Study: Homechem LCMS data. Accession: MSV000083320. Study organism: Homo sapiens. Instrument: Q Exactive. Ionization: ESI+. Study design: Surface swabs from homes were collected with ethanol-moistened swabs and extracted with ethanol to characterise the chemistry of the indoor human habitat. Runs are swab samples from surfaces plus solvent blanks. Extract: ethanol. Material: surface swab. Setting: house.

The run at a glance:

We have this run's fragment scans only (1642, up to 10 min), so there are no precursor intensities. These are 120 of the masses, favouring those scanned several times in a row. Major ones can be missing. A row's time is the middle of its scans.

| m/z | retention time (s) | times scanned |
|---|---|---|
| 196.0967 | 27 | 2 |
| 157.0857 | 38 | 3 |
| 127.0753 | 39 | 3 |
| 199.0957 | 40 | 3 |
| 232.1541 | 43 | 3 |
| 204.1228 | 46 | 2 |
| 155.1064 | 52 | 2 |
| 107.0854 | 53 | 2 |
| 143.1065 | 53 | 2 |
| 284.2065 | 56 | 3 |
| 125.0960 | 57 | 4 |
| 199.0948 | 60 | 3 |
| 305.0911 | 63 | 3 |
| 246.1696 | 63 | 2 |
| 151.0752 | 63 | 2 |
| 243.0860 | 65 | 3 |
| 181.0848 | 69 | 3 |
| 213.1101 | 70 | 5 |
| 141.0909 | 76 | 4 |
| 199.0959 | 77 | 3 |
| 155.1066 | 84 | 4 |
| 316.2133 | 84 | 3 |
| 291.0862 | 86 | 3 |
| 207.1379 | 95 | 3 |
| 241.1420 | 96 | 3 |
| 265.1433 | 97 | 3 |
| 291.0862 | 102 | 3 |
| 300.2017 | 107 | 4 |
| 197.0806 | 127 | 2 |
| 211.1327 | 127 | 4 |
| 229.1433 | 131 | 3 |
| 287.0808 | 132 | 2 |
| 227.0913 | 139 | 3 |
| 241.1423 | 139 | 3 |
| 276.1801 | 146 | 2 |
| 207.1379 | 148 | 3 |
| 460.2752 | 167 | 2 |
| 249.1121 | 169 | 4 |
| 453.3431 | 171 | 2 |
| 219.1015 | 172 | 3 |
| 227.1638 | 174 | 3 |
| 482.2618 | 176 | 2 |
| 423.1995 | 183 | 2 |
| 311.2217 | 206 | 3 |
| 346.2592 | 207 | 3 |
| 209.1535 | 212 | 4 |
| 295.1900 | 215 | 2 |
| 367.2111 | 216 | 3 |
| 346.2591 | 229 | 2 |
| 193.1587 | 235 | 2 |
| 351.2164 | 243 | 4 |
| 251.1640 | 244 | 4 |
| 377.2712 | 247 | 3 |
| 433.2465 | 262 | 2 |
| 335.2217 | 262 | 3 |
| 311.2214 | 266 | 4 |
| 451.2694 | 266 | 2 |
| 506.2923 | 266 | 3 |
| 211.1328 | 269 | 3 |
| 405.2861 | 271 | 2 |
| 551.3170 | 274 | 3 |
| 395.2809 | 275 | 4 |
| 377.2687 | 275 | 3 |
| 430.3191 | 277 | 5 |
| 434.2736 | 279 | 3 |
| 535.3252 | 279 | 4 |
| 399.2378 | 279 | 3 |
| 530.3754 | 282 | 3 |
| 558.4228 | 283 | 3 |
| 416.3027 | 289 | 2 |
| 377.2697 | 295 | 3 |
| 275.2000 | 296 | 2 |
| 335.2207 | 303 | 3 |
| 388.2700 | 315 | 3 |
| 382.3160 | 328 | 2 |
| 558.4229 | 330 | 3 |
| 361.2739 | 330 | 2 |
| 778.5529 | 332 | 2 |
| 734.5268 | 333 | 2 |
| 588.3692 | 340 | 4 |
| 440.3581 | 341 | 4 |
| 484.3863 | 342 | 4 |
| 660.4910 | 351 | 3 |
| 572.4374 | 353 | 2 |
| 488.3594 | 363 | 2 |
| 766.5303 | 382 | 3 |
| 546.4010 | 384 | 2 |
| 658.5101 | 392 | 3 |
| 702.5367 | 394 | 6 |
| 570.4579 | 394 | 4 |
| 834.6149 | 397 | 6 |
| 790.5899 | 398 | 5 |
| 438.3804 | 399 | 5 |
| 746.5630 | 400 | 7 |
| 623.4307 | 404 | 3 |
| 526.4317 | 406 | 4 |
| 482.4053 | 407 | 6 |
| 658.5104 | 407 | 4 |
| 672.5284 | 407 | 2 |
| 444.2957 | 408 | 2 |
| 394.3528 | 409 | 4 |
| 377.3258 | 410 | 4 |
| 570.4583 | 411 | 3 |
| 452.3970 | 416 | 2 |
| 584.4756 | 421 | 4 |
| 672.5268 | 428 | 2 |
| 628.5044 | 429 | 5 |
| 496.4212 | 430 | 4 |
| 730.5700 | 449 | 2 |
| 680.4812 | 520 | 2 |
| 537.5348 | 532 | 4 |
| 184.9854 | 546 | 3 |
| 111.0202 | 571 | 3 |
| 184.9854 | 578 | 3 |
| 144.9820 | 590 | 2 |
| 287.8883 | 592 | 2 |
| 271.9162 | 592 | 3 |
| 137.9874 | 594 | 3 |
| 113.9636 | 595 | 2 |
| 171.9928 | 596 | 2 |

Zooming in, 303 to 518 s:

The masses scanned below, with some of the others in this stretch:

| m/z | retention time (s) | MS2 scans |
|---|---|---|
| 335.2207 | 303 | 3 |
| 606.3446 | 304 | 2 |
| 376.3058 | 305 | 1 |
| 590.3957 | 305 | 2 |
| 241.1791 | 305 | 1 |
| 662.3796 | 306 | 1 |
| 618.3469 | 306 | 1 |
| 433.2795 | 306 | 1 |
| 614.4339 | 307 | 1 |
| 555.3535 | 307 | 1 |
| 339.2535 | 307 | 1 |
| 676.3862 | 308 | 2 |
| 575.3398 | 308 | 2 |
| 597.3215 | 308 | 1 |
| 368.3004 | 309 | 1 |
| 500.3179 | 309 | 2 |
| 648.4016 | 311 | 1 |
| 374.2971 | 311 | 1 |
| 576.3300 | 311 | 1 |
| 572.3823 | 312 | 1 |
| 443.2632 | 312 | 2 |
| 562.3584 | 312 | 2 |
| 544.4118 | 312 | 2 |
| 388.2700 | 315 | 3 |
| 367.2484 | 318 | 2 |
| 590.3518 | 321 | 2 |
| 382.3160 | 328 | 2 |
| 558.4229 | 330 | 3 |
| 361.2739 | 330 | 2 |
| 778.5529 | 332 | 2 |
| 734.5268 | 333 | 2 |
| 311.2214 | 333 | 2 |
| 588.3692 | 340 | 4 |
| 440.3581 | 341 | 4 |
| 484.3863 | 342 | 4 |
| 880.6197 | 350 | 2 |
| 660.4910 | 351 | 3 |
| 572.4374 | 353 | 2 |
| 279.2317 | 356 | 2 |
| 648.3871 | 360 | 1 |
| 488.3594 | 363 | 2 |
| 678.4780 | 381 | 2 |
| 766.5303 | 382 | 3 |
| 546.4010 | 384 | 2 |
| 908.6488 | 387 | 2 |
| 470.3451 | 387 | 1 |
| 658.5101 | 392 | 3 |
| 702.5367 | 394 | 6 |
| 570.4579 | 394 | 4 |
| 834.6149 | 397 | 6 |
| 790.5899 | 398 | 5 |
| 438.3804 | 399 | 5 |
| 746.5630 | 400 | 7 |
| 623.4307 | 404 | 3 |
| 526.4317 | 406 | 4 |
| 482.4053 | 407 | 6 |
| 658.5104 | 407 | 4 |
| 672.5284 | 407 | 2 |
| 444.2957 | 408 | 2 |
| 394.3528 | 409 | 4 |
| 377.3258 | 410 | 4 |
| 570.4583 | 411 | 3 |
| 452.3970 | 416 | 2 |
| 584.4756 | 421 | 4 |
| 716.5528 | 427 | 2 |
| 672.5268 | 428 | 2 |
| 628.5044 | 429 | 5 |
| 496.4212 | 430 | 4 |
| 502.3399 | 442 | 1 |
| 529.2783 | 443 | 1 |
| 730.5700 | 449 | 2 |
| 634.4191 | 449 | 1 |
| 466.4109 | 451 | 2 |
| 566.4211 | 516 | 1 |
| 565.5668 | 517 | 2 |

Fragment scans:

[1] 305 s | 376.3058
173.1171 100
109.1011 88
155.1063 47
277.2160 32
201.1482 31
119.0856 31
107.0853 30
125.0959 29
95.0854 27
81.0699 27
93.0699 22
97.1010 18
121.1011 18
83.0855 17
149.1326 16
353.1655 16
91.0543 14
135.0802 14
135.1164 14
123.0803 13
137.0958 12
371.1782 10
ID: Ion C20H42NO5+, likely [M+NH4]+ of C20H38O5; structure open. (p = 0.89).
Peak formulas, by exact mass:
- 81.0699 = C6H9+
- 83.0855 = C6H11+
- 91.0543 = C7H7+
- 93.0699 = C7H9+
- 95.0854 = C7H11+
- 97.1010 = C7H13+
- 107.0853 = C8H11+
- 109.1011 = C8H13+
- 119.0856 = C9H11+
- 121.1011 = C9H13+
- 123.0803 = C8H11O+
- 125.0959 = C8H13O+
- 135.0802 = C9H11O+
- 135.1164 = C10H15+
- 137.0958 = C9H13O+
- 149.1326 = C11H17+
- 155.1063 = C9H15O2+
- 173.1171 = C9H17O3+
- 201.1482 = C11H21O3+
- 277.2160 = C18H29O2+

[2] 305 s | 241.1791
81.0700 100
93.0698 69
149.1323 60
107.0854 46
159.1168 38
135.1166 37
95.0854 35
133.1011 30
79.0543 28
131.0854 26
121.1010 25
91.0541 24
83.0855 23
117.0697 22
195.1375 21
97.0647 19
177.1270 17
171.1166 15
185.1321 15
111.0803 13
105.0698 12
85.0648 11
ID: A weak lead: FA 12:2;O ethyl ester, C14H24O3, [M+H]+. (p = 0.58).
Peak formulas, by exact mass:
- 79.0543 = C6H7+
- 81.0700 = C6H9+
- 83.0855 = C6H11+
- 85.0648 = C5H9O+
- 91.0541 = C7H7+
- 93.0698 = C7H9+
- 95.0854 = C7H11+
- 97.0647 = C6H9O+
- 105.0698 = C8H9+
- 107.0854 = C8H11+
- 111.0803 = C7H11O+
- 117.0697 = C9H9+
- 121.1010 = C9H13+
- 131.0854 = C10H11+
- 135.1166 = C10H15+
- 149.1323 = C11H17+
- 159.1168 = C12H15+
- 171.1166 = C13H15+
- 177.1270 = C12H17O+
- 195.1375 = C12H19O2+

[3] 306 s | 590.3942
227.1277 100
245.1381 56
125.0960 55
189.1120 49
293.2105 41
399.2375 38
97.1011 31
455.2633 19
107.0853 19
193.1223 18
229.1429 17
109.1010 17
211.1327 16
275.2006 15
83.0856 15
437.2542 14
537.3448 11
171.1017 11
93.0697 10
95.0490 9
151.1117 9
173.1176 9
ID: Fragments with one fitting formula: 173.1176 C9H17O3+, 171.1017 C9H15O3+, 151.1117 C10H15O+, 125.0960 C8H13O+, 109.1010 C8H13+, 107.0853 C8H11+, 97.1011 C7H13+, 95.0490 C6H7O+, 93.0697 C7H9+, 83.0856 C6H11+. Formula: undetermined. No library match.

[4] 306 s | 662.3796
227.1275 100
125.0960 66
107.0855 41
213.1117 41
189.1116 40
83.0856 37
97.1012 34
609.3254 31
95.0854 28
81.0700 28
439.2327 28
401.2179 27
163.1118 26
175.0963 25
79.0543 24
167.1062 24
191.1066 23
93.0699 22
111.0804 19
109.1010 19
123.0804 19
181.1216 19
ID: Fragments with one fitting formula: 163.1118 C11H15O+, 125.0960 C8H13O+, 123.0804 C8H11O+, 111.0804 C7H11O+, 109.1010 C8H13+, 107.0855 C8H11+, 97.1012 C7H13+, 95.0854 C7H11+, 93.0699 C7H9+, 83.0856 C6H11+, 81.0700 C6H9+, 79.0543 C6H7+. Candidate ion formulas, none certain: C36H57NO8P+ 0.09. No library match.

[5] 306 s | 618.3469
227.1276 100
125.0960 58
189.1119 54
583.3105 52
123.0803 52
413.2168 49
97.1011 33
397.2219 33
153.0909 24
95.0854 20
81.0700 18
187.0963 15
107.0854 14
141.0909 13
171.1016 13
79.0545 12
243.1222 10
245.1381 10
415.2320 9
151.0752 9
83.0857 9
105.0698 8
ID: Precursor loses H2O + NH3 to 583.3105. Candidate ion formulas, none certain: C30H52NO12+ 0.56. Under C30H52NO12+: fragments: 583.3105 C30H47O11+, 415.2320 C21H35O8+, 413.2168 C21H33O8+, 397.2219 C21H33O7+, 245.1381 C12H21O5+, 243.1222 C12H19O5+, 227.1276 C12H19O4+, 189.1119 C9H17O4+, 187.0963 C9H15O4+, 171.1016 C9H15O3+, 153.0909 C9H13O2+, 151.0752 C9H11O2+, 141.0909 C8H13O2+, 125.0960 C8H13O+, 123.0803 C8H11O+, 107.0854 C8H11+, 105.0698 C8H9+, 97.1011 C7H13+, 95.0854 C7H11+, 83.0857 C6H11+, 81.0700 C6H9+, 79.0545 C6H7+. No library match.

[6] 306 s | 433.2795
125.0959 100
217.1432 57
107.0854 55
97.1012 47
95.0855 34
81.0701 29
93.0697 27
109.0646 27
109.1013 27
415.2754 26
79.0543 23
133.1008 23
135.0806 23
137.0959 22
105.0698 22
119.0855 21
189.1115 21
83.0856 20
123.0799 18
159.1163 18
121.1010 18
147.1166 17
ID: Tentative composition C22H41O8+. This scan alone may not settle the call. (p = 0.84).
Peak formulas, by exact mass:
- 79.0543 = C6H7+
- 81.0701 = C6H9+
- 83.0856 = C6H11+
- 93.0697 = C7H9+
- 95.0855 = C7H11+
- 97.1012 = C7H13+
- 105.0698 = C8H9+
- 107.0854 = C8H11+
- 109.0646 = C7H9O+
- 109.1013 = C8H13+
- 119.0855 = C9H11+
- 121.1010 = C9H13+
- 123.0799 = C8H11O+
- 125.0959 = C8H13O+
- 133.1008 = C10H13+
- 135.0806 = C9H11O+
- 137.0959 = C9H13O+
- 147.1166 = C11H15+
- 159.1163 = C12H15+
- 189.1115 = C9H17O4+
- 217.1432 = C11H21O4+

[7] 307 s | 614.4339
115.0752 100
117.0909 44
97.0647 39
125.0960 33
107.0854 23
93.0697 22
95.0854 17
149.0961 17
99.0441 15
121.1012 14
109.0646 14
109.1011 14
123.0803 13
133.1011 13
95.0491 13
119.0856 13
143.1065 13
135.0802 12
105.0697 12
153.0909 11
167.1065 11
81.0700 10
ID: Fragments with one fitting formula: 149.0961 C10H13O+, 143.1065 C8H15O2+, 135.0802 C9H11O+, 133.1011 C10H13+, 125.0960 C8H13O+, 123.0803 C8H11O+, 121.1012 C9H13+, 119.0856 C9H11+, 117.0909 C6H13O2+, 115.0752 C6H11O2+, 109.1011 C8H13+, 109.0646 C7H9O+, 107.0854 C8H11+, 105.0697 C8H9+, 99.0441 C5H7O2+, 97.0647 C6H9O+, 95.0854 C7H11+, 95.0491 C6H7O+, 93.0697 C7H9+, 81.0700 C6H9+. Formula: undetermined. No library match.

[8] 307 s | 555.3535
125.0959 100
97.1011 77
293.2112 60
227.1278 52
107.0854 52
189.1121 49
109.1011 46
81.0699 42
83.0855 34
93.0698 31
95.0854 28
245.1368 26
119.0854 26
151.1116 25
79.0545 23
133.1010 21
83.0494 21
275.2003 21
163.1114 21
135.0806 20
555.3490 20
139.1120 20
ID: Tentative composition C30H51O9+. (p = 0.78).
Peak formulas, by exact mass:
- 79.0545 = C6H7+
- 81.0699 = C6H9+
- 83.0494 = C5H7O+
- 83.0855 = C6H11+
- 93.0698 = C7H9+
- 95.0854 = C7H11+
- 97.1011 = C7H13+
- 107.0854 = C8H11+
- 109.1011 = C8H13+
- 119.0854 = C9H11+
- 125.0959 = C8H13O+
- 133.1010 = C10H13+
- 135.0806 = C9H11O+
- 139.1120 = C9H15O+
- 151.1116 = C10H15O+
- 163.1114 = C11H15O+
- 189.1121 = C9H17O4+
- 227.1278 = C12H19O4+
- 275.2003 = C18H27O2+
- 293.2112 = C18H29O3+
- 555.3490 = C30H51O9+ precursor

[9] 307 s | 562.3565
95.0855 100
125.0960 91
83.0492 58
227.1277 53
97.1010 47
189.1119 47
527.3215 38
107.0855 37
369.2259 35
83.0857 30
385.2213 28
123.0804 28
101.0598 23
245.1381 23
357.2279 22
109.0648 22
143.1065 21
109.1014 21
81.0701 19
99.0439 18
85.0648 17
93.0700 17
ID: Fragments with one fitting formula: 143.1065 C8H15O2+, 125.0960 C8H13O+, 123.0804 C8H11O+, 109.1014 C8H13+, 109.0648 C7H9O+, 107.0855 C8H11+, 101.0598 C5H9O2+, 99.0439 C5H7O2+, 97.1010 C7H13+, 95.0855 C7H11+, 93.0700 C7H9+, 85.0648 C5H9O+, 83.0857 C6H11+, 83.0492 C5H7O+, 81.0701 C6H9+. Candidate ion formulas, none certain: C28H52NO10+ 0.22. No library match.

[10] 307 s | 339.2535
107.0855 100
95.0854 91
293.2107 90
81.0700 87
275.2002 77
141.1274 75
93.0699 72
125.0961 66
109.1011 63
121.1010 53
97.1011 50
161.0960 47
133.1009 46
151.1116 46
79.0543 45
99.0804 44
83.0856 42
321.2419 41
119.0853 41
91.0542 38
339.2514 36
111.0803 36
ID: A weak lead: FA 18:3;O2 ethyl ester, C20H34O4, [M+H]+. (p = 0.51).
Peak formulas, by exact mass:
- 79.0543 = C6H7+
- 81.0700 = C6H9+
- 83.0856 = C6H11+
- 91.0542 = C7H7+
- 93.0699 = C7H9+
- 95.0854 = C7H11+
- 97.1011 = C7H13+
- 99.0804 = C6H11O+
- 107.0855 = C8H11+
- 109.1011 = C8H13+
- 111.0803 = C7H11O+
- 119.0853 = C9H11+
- 121.1010 = C9H13+
- 125.0961 = C8H13O+
- 133.1009 = C10H13+
- 141.1274 = C9H17O+
- 151.1116 = C10H15O+
- 161.0960 = C11H13O+
- 275.2002 = C18H27O2+
- 293.2107 = C18H29O3+
- 321.2419 = C20H33O3+
- 339.2514 = C20H35O4+ precursor

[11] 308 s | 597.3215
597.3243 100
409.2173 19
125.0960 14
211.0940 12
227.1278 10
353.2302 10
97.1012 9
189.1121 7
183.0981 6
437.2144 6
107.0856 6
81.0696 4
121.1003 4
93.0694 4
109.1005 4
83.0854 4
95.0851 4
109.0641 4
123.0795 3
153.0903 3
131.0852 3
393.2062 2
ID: Tentative composition C29H50NaO11+. (p = 0.85).
Peak formulas, by exact mass:
- 81.0696 = C6H9+
- 83.0854 = C6H11+
- 93.0694 = C7H9+
- 95.0851 = C7H11+
- 97.1012 = C7H13+
- 107.0856 = C8H11+
- 109.0641 = C7H9O+
- 109.1005 = C8H13+
- 121.1003 = C9H13+
- 123.0795 = C8H11O+
- 125.0960 = C8H13O+
- 131.0852 = C10H11+
- 153.0903 = C9H13O2+
- 183.0981 = C8H16NaO3+
- 189.1121 = C9H17O4+
- 211.0940 = C9H16NaO4+
- 227.1278 = C12H19O4+
- 353.2302 = C18H34NaO5+
- 437.2144 = C21H34NaO8+
- 597.3243 = C29H50NaO11+ precursor

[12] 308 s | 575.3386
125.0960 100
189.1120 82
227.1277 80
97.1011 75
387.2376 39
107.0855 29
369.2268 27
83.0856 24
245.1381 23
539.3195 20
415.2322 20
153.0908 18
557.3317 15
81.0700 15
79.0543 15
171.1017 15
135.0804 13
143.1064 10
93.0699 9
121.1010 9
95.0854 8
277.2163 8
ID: Fragments with one fitting formula: 171.1017 C9H15O3+, 143.1064 C8H15O2+, 135.0804 C9H11O+, 125.0960 C8H13O+, 121.1010 C9H13+, 107.0855 C8H11+, 97.1011 C7H13+, 95.0854 C7H11+, 93.0699 C7H9+, 83.0856 C6H11+, 81.0700 C6H9+, 79.0543 C6H7+. Formula: undetermined. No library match.

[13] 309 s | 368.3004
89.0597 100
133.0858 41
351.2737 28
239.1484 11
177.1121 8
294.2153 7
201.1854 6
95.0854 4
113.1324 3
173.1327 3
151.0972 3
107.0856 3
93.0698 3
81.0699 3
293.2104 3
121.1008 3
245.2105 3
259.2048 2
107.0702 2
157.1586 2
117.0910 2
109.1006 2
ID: [M+NH4]+ of C18H38O6; best candidate, uncertain: 3,6,9,12,15-Pentaoxatricosan-1-ol, CCCCCCCCOCCOCCOCCOCCOCCO. (p = 0.68). Class: Organooxygen compounds.
Chance of each structure for C18H38O6 [M+NH4]+:
- 68% 3,6,9,12,15-Pentaoxatricosan-1-ol, CCCCCCCCOCCOCCOCCOCCOCCO
- 32% not listed
Peak formulas, by exact mass:
- 89.0597 = C4H9O2+
- 133.0858 = C6H13O3+
- 177.1121 = C8H17O4+
- 201.1854 = C12H25O2+
- 239.1484 = C10H23O6+
- 351.2737 = C18H39O6+

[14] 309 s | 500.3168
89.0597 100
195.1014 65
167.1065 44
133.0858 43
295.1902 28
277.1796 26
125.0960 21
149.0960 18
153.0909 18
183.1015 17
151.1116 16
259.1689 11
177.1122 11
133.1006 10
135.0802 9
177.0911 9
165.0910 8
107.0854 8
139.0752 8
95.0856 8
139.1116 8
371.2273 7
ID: Fragments with one fitting formula: 165.0910 C10H13O2+, 151.1116 C10H15O+, 149.0960 C10H13O+, 139.1116 C9H15O+, 135.0802 C9H11O+, 133.1006 C10H13+, 133.0858 C6H13O3+, 125.0960 C8H13O+, 107.0854 C8H11+, 95.0856 C7H11+, 89.0597 C4H9O2+. Often a marker: 133.0858 (polyethylene glycol unit), 89.0597 (polyethylene glycol unit); isomers are possible. Formula: undetermined. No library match.

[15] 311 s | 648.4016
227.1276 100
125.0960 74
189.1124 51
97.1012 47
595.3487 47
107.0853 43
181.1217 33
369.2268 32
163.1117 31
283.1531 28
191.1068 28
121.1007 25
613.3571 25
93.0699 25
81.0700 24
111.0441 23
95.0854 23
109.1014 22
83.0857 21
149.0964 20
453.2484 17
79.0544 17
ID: Fragments with one fitting formula: 163.1117 C11H15O+, 149.0964 C10H13O+, 125.0960 C8H13O+, 121.1007 C9H13+, 111.0441 C6H7O2+, 109.1014 C8H13+, 107.0853 C8H11+, 97.1012 C7H13+, 95.0854 C7H11+, 93.0699 C7H9+, 83.0857 C6H11+, 81.0700 C6H9+, 79.0544 C6H7+. Candidate ion formulas, none certain: C36H59NO7P+ 0.40. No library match.

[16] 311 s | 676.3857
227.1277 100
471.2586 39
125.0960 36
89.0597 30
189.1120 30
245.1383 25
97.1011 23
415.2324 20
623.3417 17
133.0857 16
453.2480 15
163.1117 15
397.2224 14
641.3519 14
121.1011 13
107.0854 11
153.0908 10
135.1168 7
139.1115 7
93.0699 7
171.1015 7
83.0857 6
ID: Fragments with one fitting formula: 171.1015 C9H15O3+, 163.1117 C11H15O+, 139.1115 C9H15O+, 135.1168 C10H15+, 133.0857 C6H13O3+, 125.0960 C8H13O+, 121.1011 C9H13+, 107.0854 C8H11+, 97.1011 C7H13+, 93.0699 C7H9+, 89.0597 C4H9O2+, 83.0857 C6H11+. Often a marker: 133.0857 (polyethylene glycol unit), 89.0597 (polyethylene glycol unit); isomers are possible. Formula: undetermined. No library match.

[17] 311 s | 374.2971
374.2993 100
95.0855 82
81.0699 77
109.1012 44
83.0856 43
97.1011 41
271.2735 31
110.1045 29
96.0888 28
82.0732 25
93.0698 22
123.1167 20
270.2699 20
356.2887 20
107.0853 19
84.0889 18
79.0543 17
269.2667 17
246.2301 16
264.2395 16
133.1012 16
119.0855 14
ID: Fragments with one fitting formula: 133.1012 C10H13+, 123.1167 C9H15+, 119.0855 C9H11+, 109.1012 C8H13+, 107.0853 C8H11+, 97.1011 C7H13+, 95.0855 C7H11+, 93.0698 C7H9+, 83.0856 C6H11+, 81.0699 C6H9+, 79.0543 C6H7+. Formula: undetermined. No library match.

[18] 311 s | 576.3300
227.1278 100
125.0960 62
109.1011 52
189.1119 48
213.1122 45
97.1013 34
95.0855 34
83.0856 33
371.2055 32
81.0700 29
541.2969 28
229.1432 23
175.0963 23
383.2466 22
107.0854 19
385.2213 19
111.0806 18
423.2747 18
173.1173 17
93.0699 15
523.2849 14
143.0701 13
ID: Candidate ion formulas, none certain: C28H51NO9P+ 0.68. Top candidate: [M+H]+ of C28H50NO9P. Under C28H51NO9P+: fragments: 423.2747 C24H39O6+, 229.1432 C12H21O4+, 227.1278 C12H19O4+, 213.1122 C11H17O4+, 189.1119 C9H17O4+, 175.0963 C8H15O4+, 173.1173 C9H17O3+, 143.0701 C7H11O3+, 125.0960 C8H13O+, 111.0806 C7H11O+, 109.1011 C8H13+, 107.0854 C8H11+, 97.1013 C7H13+, 95.0855 C7H11+, 93.0699 C7H9+, 83.0856 C6H11+, 81.0700 C6H9+. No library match.

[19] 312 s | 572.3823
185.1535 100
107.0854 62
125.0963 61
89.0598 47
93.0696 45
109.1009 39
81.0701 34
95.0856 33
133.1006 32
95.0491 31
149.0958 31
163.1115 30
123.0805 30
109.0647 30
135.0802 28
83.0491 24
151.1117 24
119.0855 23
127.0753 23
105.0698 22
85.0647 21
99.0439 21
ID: Fragments with one fitting formula: 163.1115 C11H15O+, 151.1117 C10H15O+, 149.0958 C10H13O+, 135.0802 C9H11O+, 133.1006 C10H13+, 127.0753 C7H11O2+, 125.0963 C8H13O+, 123.0805 C8H11O+, 119.0855 C9H11+, 109.1009 C8H13+, 109.0647 C7H9O+, 107.0854 C8H11+, 105.0698 C8H9+, 99.0439 C5H7O2+, 95.0856 C7H11+, 95.0491 C6H7O+, 93.0696 C7H9+, 89.0598 C4H9O2+, 85.0647 C5H9O+, 83.0491 C5H7O+, 81.0701 C6H9+. Often a marker: 89.0598 (polyethylene glycol unit); isomers are possible. Formula: undetermined. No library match.

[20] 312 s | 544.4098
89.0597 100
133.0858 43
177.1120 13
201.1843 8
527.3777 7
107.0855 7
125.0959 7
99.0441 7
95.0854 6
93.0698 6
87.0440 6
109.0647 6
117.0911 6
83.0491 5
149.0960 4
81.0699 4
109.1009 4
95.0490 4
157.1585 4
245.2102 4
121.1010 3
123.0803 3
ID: Fragments with one fitting formula: 133.0858 C6H13O3+, 125.0959 C8H13O+, 117.0911 C6H13O2+, 109.0647 C7H9O+, 107.0855 C8H11+, 99.0441 C5H7O2+, 95.0854 C7H11+, 93.0698 C7H9+, 89.0597 C4H9O2+, 87.0440 C4H7O2+. Often a marker: 133.0858 (polyethylene glycol unit), 89.0597 (polyethylene glycol unit); isomers are possible. Formula: undetermined. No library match.

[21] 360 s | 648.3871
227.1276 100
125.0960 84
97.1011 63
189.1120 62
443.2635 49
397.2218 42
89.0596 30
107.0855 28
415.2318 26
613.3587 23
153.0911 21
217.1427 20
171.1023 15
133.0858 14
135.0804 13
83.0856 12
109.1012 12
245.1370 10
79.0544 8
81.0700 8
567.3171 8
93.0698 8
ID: Fragments with one fitting formula: 153.0911 C9H13O2+, 135.0804 C9H11O+, 133.0858 C6H13O3+, 125.0960 C8H13O+, 109.1012 C8H13+, 107.0855 C8H11+, 97.1011 C7H13+, 93.0698 C7H9+, 89.0596 C4H9O2+, 83.0856 C6H11+, 81.0700 C6H9+, 79.0544 C6H7+. Often a marker: 89.0596 (polyethylene glycol unit); isomers are possible. Formula: undetermined. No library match.

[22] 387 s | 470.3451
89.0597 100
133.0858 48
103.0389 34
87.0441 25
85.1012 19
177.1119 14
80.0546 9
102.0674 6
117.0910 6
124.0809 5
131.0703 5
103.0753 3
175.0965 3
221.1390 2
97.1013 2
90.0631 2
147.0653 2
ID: Fragments with one fitting formula: 133.0858 C6H13O3+, 117.0910 C6H13O2+, 103.0389 C4H7O3+, 89.0597 C4H9O2+, 87.0441 C4H7O2+, 85.1012 C6H13+. Often a marker: 133.0858 (polyethylene glycol unit), 89.0597 (polyethylene glycol unit); isomers are possible. Formula: undetermined. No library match.

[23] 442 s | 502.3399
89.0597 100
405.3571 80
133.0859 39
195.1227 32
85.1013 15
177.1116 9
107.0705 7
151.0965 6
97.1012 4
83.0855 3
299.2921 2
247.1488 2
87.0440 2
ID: Tentatively CCCCCCCCCCCCCCCOCCOCCOCCOCCOS(=O)(=O)O or a related isomer (C23H48O8S, [M+NH4]+). (p = 0.64).
Peak formulas, by exact mass:
- 85.1013 = C6H13+
- 89.0597 = C4H9O2+
- 107.0705 = C4H11O3+
- 133.0859 = C6H13O3+
- 151.0965 = C6H15O4+
- 177.1116 = C8H17O4+
- 195.1227 = C8H19O5+
- 405.3571 = C23H49O5+

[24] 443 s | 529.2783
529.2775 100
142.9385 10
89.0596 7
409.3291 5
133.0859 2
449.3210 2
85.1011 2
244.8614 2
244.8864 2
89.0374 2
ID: Elutes with scan 23, and together they fit one molecule, C23H48O8S, as [M+NH4]+ there and [M+2Na-H]+ here. Without that clue: Precursor loses SO3 to 449.3210. Fragments with one fitting formula: 133.0859 C6H13O3+, 89.0596 C4H9O2+, 85.1011 C6H13+. Often a marker: 133.0859 (polyethylene glycol unit), 89.0596 (polyethylene glycol unit); isomers are possible. Formula: undetermined. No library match.

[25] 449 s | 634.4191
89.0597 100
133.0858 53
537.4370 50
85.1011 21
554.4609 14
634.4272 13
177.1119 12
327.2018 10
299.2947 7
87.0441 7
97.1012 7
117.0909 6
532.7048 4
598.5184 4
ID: Ion C29H64NO11S+, likely [M+NH4]+ of C29H60O11S; structure open. (p = 0.85).
Chance of each structure for C29H60O11S [M+NH4]+:
- 15% CCCCCCCCCCCCCCCOCCOCCOCCOCCOCCOCCOCCOS(=O)(=O)O (in silico)
- 85% not listed
Peak formulas, by exact mass:
- 85.1011 = C6H13+
- 87.0441 = C4H7O2+
- 89.0597 = C4H9O2+
- 97.1012 = C7H13+
- 117.0909 = C6H13O2+
- 133.0858 = C6H13O3+
- 177.1119 = C8H17O4+
- 299.2947 = C19H39O2+
- 327.2018 = C14H31O8+
- 537.4370 = C29H61O8+

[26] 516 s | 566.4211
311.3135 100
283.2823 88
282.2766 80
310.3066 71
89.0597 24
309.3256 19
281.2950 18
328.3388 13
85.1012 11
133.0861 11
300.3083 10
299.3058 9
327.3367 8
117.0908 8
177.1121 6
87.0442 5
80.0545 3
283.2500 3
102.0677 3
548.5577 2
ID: Fragments with one fitting formula: 133.0861 C6H13O3+, 117.0908 C6H13O2+, 89.0597 C4H9O2+, 87.0442 C4H7O2+, 85.1012 C6H13+. Often a marker: 89.0597 (polyethylene glycol unit); isomers are possible. Formula: undetermined. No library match.

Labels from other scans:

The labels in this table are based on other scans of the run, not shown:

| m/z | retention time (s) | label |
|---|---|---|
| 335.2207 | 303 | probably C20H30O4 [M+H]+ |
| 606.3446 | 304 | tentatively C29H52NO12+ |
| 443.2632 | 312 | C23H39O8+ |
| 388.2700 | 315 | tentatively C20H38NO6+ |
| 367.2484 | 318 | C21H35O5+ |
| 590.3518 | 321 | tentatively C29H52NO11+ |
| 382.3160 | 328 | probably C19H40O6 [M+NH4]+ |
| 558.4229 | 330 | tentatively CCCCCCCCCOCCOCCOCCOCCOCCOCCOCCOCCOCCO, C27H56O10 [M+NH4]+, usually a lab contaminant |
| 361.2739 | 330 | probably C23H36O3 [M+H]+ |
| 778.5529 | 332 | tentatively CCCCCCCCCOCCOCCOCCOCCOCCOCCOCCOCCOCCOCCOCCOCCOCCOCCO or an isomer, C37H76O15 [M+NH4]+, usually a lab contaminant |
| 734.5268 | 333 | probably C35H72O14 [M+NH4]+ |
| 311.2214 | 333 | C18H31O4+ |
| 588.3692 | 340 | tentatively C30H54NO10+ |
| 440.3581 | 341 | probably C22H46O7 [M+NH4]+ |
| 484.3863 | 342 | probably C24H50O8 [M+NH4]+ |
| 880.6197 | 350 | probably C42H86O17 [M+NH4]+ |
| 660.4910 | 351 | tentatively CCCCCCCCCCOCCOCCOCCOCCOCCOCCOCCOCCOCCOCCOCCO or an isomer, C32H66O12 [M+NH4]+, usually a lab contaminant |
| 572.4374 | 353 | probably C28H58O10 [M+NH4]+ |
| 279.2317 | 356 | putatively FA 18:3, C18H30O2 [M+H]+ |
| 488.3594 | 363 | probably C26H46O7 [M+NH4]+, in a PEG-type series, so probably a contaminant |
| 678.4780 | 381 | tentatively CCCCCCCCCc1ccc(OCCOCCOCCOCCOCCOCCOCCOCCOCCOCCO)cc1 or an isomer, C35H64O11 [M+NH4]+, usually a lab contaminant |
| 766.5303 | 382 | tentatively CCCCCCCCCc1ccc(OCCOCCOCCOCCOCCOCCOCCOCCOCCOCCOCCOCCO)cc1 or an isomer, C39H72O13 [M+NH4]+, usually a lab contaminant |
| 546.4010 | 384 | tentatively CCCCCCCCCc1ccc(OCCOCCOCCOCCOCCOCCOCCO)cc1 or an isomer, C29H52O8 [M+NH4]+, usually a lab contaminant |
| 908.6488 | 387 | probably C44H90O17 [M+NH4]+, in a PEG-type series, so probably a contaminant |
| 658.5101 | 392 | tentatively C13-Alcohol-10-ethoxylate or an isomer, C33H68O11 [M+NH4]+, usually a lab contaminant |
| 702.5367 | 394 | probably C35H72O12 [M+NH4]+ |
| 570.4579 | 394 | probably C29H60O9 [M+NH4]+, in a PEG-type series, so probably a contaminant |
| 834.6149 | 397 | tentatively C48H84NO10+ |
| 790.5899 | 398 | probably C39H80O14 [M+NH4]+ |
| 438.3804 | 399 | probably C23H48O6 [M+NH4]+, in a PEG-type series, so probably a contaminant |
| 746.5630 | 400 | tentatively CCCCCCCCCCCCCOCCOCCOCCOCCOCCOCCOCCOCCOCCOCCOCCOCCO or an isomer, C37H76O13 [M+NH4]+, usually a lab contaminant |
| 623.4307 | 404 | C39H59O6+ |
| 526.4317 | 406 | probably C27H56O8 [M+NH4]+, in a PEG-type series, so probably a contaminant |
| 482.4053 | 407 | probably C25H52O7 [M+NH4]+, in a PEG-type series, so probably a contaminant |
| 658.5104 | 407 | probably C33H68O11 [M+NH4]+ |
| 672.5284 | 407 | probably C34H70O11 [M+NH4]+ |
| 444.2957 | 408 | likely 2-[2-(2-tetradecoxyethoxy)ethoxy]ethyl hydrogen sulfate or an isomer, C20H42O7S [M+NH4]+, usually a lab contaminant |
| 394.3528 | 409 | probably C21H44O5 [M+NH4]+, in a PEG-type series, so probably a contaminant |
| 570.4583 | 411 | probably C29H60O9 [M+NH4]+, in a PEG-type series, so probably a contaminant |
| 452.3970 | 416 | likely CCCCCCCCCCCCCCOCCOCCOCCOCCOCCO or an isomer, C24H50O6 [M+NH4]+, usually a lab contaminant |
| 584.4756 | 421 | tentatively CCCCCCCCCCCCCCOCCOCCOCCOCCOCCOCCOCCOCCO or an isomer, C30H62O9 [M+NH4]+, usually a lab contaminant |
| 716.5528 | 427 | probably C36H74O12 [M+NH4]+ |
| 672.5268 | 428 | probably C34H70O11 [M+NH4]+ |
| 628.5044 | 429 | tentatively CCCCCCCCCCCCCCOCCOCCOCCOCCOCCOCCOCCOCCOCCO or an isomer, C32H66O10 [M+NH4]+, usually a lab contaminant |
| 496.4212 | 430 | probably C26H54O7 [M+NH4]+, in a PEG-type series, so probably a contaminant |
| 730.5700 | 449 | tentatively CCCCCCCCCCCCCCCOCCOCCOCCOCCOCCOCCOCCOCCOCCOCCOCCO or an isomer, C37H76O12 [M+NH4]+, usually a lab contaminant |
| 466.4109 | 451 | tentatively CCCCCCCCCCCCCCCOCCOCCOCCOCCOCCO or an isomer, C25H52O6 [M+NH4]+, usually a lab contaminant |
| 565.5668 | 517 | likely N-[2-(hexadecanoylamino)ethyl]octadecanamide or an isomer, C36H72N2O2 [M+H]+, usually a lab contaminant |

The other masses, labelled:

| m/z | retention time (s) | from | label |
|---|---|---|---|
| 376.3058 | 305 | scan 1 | probably C20H38O5 [M+NH4]+ |
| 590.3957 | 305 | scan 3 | no label |
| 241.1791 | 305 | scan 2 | tentatively FA 12:2;O ethyl ester, C14H24O3 [M+H]+ |
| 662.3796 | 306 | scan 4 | no label |
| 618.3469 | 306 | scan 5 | no label |
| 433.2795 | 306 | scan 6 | tentatively C22H41O8+ |
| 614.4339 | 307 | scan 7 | no label |
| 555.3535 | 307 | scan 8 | tentatively C30H51O9+ |
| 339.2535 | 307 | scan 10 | tentatively FA 18:3;O2 ethyl ester, C20H34O4 [M+H]+ |
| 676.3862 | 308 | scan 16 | no label |
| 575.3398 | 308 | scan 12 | no label |
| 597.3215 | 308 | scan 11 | tentatively C29H50NaO11+ |
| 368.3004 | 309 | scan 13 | tentatively 3,6,9,12,15-Pentaoxatricosan-1-ol, C18H38O6 [M+NH4]+, usually a lab contaminant |
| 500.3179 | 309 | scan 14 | no label |
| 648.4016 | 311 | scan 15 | no label |
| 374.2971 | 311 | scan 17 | no label |
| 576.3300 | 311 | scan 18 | no label |
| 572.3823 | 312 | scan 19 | no label |
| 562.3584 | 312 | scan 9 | no label |
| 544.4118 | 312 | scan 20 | no label |
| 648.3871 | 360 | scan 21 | no label |
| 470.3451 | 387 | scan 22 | no label |
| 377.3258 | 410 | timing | probably [M+H]+ of the molecule that gives 394.3528 (C21H44O5), in a PEG-type series, so probably a contaminant |
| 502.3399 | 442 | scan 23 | tentatively CCCCCCCCCCCCCCCOCCOCCOCCOCCOS(=O)(=O)O or an isomer, C23H48O8S [M+NH4]+, usually a lab contaminant |
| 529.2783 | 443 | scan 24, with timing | probably [M+2Na-H]+ of the molecule that gives 502.3399 (tentatively CCCCCCCCCCCCCCCOCCOCCOCCOCCOS(=O)(=O)O or an isomer), usually a lab contaminant |
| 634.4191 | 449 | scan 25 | probably C29H60O11S [M+NH4]+ |
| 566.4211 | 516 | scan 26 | no label |

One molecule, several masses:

- At 409 s, 2 masses probably come from one molecule, C21H44O5, in a PEG-type series, so probably a contaminant: 394.3528 [M+NH4]+ and 377.3258 [M+H]+.
- At 442 s, 2 masses probably come from one molecule, tentatively CCCCCCCCCCCCCCCOCCOCCOCCOCCOS(=O)(=O)O or an isomer (C23H48O8S), usually a lab contaminant: 502.3399 [M+NH4]+ and 529.2783 [M+2Na-H]+.